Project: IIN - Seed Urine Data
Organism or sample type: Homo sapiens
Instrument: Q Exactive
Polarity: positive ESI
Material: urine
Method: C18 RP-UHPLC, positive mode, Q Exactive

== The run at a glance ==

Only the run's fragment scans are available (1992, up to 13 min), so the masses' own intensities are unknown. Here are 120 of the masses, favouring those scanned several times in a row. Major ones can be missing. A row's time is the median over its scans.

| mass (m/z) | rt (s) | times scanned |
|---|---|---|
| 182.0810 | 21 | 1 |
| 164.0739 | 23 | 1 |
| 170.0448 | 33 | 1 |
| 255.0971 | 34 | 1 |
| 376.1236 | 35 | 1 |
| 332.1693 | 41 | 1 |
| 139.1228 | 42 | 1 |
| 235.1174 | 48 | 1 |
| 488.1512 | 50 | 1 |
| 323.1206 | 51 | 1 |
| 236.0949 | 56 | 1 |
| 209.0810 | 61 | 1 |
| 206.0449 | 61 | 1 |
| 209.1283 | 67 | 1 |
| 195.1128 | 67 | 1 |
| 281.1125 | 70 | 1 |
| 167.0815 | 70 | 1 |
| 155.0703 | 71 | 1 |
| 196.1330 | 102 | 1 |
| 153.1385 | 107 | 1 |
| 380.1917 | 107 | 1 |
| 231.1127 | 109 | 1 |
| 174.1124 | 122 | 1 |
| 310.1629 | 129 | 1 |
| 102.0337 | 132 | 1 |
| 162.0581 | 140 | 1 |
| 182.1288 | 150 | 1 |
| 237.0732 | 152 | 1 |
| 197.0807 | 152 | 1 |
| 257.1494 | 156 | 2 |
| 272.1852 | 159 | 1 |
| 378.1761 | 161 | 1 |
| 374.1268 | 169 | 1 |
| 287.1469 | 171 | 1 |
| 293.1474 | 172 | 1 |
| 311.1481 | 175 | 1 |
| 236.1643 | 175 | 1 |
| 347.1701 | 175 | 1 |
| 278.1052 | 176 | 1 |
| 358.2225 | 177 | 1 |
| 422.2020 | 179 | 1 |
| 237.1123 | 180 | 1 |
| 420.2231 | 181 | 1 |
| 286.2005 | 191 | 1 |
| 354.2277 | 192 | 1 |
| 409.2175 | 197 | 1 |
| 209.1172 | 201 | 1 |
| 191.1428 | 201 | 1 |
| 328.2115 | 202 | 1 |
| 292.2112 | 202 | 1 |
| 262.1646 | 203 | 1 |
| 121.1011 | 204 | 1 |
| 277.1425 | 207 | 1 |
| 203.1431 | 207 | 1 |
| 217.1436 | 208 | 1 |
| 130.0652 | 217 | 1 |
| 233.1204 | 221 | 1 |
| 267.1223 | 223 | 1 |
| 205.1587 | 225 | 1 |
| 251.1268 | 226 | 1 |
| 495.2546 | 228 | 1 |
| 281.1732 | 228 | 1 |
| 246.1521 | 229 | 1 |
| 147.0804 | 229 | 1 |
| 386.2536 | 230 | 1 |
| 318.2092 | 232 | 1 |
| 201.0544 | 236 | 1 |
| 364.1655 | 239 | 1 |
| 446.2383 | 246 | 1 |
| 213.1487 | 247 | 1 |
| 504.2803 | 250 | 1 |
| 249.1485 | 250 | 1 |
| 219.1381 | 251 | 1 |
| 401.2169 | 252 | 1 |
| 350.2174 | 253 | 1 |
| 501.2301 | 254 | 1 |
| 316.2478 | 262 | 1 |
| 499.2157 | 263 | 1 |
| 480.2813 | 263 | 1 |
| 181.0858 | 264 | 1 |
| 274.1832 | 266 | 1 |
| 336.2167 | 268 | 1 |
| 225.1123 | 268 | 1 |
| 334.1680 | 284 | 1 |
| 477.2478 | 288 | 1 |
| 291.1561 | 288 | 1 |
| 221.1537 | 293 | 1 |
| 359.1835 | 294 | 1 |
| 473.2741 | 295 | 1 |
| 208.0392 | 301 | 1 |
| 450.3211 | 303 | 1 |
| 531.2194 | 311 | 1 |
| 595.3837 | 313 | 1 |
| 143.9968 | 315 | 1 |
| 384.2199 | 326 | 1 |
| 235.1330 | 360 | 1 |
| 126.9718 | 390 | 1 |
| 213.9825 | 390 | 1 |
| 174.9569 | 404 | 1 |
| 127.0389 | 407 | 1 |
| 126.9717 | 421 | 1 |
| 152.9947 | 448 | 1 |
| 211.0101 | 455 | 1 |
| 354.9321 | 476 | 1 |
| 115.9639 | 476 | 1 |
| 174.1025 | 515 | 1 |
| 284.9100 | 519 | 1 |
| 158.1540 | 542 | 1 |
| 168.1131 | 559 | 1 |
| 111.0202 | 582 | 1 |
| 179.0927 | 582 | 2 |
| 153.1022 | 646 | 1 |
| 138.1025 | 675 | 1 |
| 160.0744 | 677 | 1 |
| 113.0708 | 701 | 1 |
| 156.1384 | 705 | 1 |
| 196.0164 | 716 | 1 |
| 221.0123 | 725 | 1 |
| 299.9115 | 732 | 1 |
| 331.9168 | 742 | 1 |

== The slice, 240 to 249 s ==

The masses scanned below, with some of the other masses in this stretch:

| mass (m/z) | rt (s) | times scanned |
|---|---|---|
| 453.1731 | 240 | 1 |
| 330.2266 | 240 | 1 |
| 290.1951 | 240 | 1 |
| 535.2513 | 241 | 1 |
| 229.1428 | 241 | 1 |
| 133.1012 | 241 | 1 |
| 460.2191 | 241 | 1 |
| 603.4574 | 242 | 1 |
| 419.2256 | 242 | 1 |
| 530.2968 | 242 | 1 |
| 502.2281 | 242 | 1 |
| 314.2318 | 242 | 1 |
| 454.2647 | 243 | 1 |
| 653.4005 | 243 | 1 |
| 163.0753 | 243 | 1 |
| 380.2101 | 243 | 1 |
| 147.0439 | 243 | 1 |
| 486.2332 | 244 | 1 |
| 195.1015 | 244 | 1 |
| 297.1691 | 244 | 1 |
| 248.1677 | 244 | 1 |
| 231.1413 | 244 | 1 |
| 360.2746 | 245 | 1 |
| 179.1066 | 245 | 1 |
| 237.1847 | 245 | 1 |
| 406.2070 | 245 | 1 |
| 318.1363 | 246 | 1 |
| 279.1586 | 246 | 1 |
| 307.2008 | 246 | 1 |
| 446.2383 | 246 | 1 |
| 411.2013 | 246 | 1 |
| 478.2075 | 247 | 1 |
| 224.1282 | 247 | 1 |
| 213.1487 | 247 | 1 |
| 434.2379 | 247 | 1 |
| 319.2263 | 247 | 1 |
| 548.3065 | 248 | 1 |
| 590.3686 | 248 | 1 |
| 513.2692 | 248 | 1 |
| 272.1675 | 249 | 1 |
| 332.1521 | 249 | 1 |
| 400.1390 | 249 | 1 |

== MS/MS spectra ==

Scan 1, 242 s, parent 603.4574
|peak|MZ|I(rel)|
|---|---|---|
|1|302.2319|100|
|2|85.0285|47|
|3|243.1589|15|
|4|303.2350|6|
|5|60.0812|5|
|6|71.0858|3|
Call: The ion is C32H63N2O8+. Likely class: Fatty Acyls.

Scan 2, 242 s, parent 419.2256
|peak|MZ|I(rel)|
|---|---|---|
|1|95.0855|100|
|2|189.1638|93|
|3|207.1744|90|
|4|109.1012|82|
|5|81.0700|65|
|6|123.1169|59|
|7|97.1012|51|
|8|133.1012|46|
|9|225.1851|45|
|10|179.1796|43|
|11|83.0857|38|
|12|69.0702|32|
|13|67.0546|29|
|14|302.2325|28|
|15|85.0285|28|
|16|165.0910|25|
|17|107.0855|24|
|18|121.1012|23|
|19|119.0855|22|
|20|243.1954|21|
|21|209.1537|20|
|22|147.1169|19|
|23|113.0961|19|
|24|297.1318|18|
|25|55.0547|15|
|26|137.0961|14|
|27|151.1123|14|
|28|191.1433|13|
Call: Likely formula C20H34O9 ([M+H]+, ion C20H35O9+).

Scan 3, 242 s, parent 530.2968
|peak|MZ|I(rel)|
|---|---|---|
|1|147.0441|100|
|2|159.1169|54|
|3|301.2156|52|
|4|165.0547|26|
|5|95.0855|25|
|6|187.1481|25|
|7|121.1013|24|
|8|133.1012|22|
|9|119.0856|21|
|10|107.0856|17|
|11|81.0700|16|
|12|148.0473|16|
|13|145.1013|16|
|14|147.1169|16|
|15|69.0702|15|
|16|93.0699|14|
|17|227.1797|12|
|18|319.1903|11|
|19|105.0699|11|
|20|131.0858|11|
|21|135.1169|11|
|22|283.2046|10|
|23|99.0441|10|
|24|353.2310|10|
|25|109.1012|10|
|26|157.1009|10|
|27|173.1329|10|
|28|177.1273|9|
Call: Tentative composition C26H44NO10+.

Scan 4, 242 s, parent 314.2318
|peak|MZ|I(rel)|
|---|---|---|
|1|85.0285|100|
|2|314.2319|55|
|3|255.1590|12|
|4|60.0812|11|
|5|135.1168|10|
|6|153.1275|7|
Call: C17H32NO4, seen as [M]+: CAR 10:1. The chain is known only by its carbons and double bonds. (acylcarnitine)

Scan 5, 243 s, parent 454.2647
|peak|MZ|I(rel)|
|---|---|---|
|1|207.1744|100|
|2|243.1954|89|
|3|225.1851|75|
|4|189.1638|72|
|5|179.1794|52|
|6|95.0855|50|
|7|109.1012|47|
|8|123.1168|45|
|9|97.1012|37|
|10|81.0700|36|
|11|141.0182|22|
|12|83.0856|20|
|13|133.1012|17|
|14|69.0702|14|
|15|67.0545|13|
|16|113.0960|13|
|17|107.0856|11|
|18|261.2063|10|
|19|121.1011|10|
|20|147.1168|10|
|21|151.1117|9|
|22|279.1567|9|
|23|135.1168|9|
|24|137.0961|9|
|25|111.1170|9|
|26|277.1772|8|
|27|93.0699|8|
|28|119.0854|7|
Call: Likely formula C20H36O10 ([M+NH4]+, ion C20H40NO10+). Likely class: Fatty Acyls.

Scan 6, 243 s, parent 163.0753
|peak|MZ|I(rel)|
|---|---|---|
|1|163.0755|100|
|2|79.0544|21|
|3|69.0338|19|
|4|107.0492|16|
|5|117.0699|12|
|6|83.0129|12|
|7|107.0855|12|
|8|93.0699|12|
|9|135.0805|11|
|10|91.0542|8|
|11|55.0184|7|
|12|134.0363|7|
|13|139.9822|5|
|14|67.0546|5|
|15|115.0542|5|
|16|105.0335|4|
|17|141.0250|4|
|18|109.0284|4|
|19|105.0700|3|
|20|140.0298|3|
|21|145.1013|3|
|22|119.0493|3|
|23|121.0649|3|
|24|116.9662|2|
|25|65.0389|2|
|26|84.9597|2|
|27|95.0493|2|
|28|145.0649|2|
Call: The ion is C10H11O2+.

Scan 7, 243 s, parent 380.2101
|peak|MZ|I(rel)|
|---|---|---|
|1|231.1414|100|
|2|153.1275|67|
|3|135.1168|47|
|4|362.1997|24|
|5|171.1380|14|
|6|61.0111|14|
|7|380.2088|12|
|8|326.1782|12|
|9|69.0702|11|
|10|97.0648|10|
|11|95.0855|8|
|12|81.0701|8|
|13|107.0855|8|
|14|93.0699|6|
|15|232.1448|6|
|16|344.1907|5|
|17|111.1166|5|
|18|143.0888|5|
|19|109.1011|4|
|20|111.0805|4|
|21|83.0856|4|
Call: Neutral losses: H2O to 362.1997, 3 H2O to 326.1782. Tentative composition C17H34NO6S+.

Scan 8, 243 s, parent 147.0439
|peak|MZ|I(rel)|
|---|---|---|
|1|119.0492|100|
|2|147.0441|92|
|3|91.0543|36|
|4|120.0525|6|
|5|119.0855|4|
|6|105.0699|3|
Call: The ion is C9H7O2+.

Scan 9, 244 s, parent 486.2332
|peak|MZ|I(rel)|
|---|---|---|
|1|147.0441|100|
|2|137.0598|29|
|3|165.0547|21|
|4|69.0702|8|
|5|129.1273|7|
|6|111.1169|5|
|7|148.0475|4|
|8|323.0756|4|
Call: Likely formula C23H32O10 ([M+NH4]+, ion C23H36NO10+).

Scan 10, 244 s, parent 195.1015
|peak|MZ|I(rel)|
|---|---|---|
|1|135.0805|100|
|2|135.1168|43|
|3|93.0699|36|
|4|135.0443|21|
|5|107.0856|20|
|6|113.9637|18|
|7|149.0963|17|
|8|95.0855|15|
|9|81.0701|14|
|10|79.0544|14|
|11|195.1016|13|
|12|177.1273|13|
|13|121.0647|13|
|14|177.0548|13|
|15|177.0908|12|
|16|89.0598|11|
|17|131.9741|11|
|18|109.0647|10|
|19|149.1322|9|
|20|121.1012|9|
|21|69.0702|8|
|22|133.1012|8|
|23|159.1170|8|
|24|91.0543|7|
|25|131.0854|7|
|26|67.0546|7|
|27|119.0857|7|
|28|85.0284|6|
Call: The ion is C11H15O3+.

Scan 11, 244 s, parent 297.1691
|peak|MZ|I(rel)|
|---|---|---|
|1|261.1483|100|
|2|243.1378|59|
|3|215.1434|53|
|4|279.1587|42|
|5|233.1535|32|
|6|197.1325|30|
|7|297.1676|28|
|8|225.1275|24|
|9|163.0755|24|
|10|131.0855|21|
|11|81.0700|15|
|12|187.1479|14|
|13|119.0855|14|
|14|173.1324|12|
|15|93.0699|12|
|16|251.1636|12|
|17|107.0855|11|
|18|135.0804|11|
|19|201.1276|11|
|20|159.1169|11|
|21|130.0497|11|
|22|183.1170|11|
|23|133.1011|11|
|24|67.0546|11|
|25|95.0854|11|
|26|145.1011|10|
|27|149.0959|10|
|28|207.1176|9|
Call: The ion is C16H25O5+.

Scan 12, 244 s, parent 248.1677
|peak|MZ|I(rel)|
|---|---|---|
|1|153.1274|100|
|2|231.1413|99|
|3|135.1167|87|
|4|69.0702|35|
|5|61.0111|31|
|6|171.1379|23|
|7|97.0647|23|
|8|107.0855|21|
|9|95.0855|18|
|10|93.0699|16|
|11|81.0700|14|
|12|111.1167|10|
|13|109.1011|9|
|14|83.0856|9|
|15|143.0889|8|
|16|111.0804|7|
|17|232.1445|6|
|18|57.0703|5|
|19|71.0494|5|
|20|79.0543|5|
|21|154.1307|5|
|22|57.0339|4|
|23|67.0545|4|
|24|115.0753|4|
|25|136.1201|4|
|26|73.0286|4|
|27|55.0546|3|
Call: The ion is C12H26NO2S+.

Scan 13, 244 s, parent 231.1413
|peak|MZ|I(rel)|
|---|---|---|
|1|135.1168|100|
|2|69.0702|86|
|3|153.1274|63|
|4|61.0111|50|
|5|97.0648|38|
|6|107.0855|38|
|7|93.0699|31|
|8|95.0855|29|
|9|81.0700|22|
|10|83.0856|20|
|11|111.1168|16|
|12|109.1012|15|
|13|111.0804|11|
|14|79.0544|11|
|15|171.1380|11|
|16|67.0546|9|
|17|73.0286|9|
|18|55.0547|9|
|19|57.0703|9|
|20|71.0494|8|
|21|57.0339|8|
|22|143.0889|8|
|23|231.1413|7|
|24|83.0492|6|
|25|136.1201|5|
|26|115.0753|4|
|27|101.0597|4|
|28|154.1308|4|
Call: The ion is C12H23O2S+.

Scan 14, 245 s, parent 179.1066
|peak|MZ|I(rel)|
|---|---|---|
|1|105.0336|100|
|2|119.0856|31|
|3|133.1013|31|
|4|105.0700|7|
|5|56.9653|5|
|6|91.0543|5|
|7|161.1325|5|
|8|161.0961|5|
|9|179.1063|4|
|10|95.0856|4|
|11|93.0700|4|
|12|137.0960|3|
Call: The ion is C11H15O2+.

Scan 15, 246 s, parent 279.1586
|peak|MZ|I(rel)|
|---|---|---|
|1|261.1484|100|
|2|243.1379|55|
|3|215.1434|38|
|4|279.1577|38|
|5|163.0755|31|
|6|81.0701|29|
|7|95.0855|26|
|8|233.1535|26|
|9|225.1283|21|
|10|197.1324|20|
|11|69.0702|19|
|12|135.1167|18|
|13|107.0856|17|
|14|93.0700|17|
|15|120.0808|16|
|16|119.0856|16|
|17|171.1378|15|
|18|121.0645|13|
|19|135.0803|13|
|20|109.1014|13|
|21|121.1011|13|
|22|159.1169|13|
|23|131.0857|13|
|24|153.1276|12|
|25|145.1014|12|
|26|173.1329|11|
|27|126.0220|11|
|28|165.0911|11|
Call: Precursor ion composition C16H23O4+; no structure assigned.

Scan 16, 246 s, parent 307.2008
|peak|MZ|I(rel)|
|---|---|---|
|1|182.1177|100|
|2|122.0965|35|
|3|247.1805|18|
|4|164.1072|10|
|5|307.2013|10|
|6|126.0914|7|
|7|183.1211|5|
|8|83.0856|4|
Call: Tentative composition C17H27N2O3+.

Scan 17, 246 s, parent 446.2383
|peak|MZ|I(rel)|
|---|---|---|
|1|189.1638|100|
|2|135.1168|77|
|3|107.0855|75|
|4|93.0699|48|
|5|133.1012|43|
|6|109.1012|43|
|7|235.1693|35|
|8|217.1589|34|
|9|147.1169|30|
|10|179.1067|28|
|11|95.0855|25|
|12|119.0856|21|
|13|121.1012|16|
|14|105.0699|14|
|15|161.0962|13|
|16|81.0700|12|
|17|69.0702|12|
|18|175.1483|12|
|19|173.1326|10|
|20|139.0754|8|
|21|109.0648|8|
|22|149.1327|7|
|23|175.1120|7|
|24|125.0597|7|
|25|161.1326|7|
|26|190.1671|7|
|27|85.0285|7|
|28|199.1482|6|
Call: Likely formula C21H32O9 ([M+NH4]+, ion C21H36NO9+). Likely class: Prenol lipids.

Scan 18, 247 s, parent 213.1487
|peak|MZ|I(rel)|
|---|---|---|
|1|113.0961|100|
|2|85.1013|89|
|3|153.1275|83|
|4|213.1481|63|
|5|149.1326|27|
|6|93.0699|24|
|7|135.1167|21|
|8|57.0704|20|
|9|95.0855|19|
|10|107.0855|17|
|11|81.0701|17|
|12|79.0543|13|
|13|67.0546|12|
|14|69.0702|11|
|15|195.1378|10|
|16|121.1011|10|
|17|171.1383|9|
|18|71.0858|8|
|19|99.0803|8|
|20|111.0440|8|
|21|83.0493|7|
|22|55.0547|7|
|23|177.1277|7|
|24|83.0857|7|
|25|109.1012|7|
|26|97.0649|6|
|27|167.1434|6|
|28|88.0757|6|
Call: The ion is C12H21O3+.

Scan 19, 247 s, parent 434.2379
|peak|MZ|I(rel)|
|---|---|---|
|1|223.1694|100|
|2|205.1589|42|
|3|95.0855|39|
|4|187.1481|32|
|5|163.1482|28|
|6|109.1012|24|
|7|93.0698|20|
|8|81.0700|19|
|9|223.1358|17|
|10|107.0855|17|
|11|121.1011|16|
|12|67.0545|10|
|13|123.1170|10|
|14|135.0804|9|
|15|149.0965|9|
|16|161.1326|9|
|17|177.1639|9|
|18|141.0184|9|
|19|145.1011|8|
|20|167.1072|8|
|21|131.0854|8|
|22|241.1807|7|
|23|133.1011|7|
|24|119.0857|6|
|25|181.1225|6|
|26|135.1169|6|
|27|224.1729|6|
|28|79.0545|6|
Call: Likely formula C20H32O9 ([M+NH4]+, ion C20H36NO9+).

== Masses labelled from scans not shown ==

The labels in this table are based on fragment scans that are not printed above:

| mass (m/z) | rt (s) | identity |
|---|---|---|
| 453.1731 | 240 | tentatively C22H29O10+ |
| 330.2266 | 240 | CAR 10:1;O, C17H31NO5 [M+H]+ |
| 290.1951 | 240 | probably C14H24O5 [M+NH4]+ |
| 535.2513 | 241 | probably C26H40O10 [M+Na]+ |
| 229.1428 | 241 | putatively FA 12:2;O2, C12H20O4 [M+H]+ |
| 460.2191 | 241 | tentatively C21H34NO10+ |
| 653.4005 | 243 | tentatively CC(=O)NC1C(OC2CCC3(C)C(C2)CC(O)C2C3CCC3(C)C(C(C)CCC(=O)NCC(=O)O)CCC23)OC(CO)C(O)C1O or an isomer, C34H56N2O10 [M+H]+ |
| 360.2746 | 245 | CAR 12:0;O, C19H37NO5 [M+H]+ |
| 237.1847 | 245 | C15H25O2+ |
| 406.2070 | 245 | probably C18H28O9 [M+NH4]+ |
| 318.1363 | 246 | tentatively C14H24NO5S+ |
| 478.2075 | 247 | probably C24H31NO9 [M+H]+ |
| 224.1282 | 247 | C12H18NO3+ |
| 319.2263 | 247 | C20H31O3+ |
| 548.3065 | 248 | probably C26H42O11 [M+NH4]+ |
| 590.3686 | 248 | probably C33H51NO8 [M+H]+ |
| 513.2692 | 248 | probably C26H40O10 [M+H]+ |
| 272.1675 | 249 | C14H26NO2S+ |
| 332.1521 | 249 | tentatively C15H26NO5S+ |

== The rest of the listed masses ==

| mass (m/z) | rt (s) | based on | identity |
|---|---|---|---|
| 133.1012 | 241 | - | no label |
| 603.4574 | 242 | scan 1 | C32H63N2O8+ |
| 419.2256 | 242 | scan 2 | probably C20H34O9 [M+H]+ |
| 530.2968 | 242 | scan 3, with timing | probably [M+NH4]+ of the molecule that gives 535.2513 (C26H40O10) |
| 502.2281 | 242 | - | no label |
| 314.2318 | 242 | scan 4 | putatively CAR 10:1, C17H32NO4 [M]+ |
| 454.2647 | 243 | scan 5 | probably C20H36O10 [M+NH4]+ |
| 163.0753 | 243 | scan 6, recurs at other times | C10H11O2+ (perhaps background, or a peak's tail) |
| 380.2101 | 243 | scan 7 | tentatively C17H34NO6S+ |
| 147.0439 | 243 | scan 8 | C9H7O2+ |
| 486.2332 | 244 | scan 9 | probably C23H32O10 [M+NH4]+ |
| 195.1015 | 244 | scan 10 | C11H15O3+ |
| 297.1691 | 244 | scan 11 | C16H25O5+ |
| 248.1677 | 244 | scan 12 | C12H26NO2S+ |
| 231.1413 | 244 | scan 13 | C12H23O2S+ |
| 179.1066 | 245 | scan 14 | C11H15O2+ |
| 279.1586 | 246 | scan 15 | C16H23O4+ |
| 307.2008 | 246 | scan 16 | tentatively C17H27N2O3+ |
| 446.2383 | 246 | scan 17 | probably C21H32O9 [M+NH4]+ |
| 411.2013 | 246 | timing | probably [M+H-H2O]+ of the molecule that gives 446.2383 (C21H32O9) |
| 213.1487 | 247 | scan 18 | C12H21O3+ |
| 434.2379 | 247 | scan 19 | probably C20H32O9 [M+NH4]+ |
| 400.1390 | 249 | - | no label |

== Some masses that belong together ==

- At 241 s, 2 masses probably come from one molecule, C26H40O10: 535.2513 [M+Na]+ and 530.2968 [M+NH4]+.
- At 246 s, 2 masses probably come from one molecule, C21H32O9: 446.2383 [M+NH4]+ and 411.2013 [M+H-H2O]+.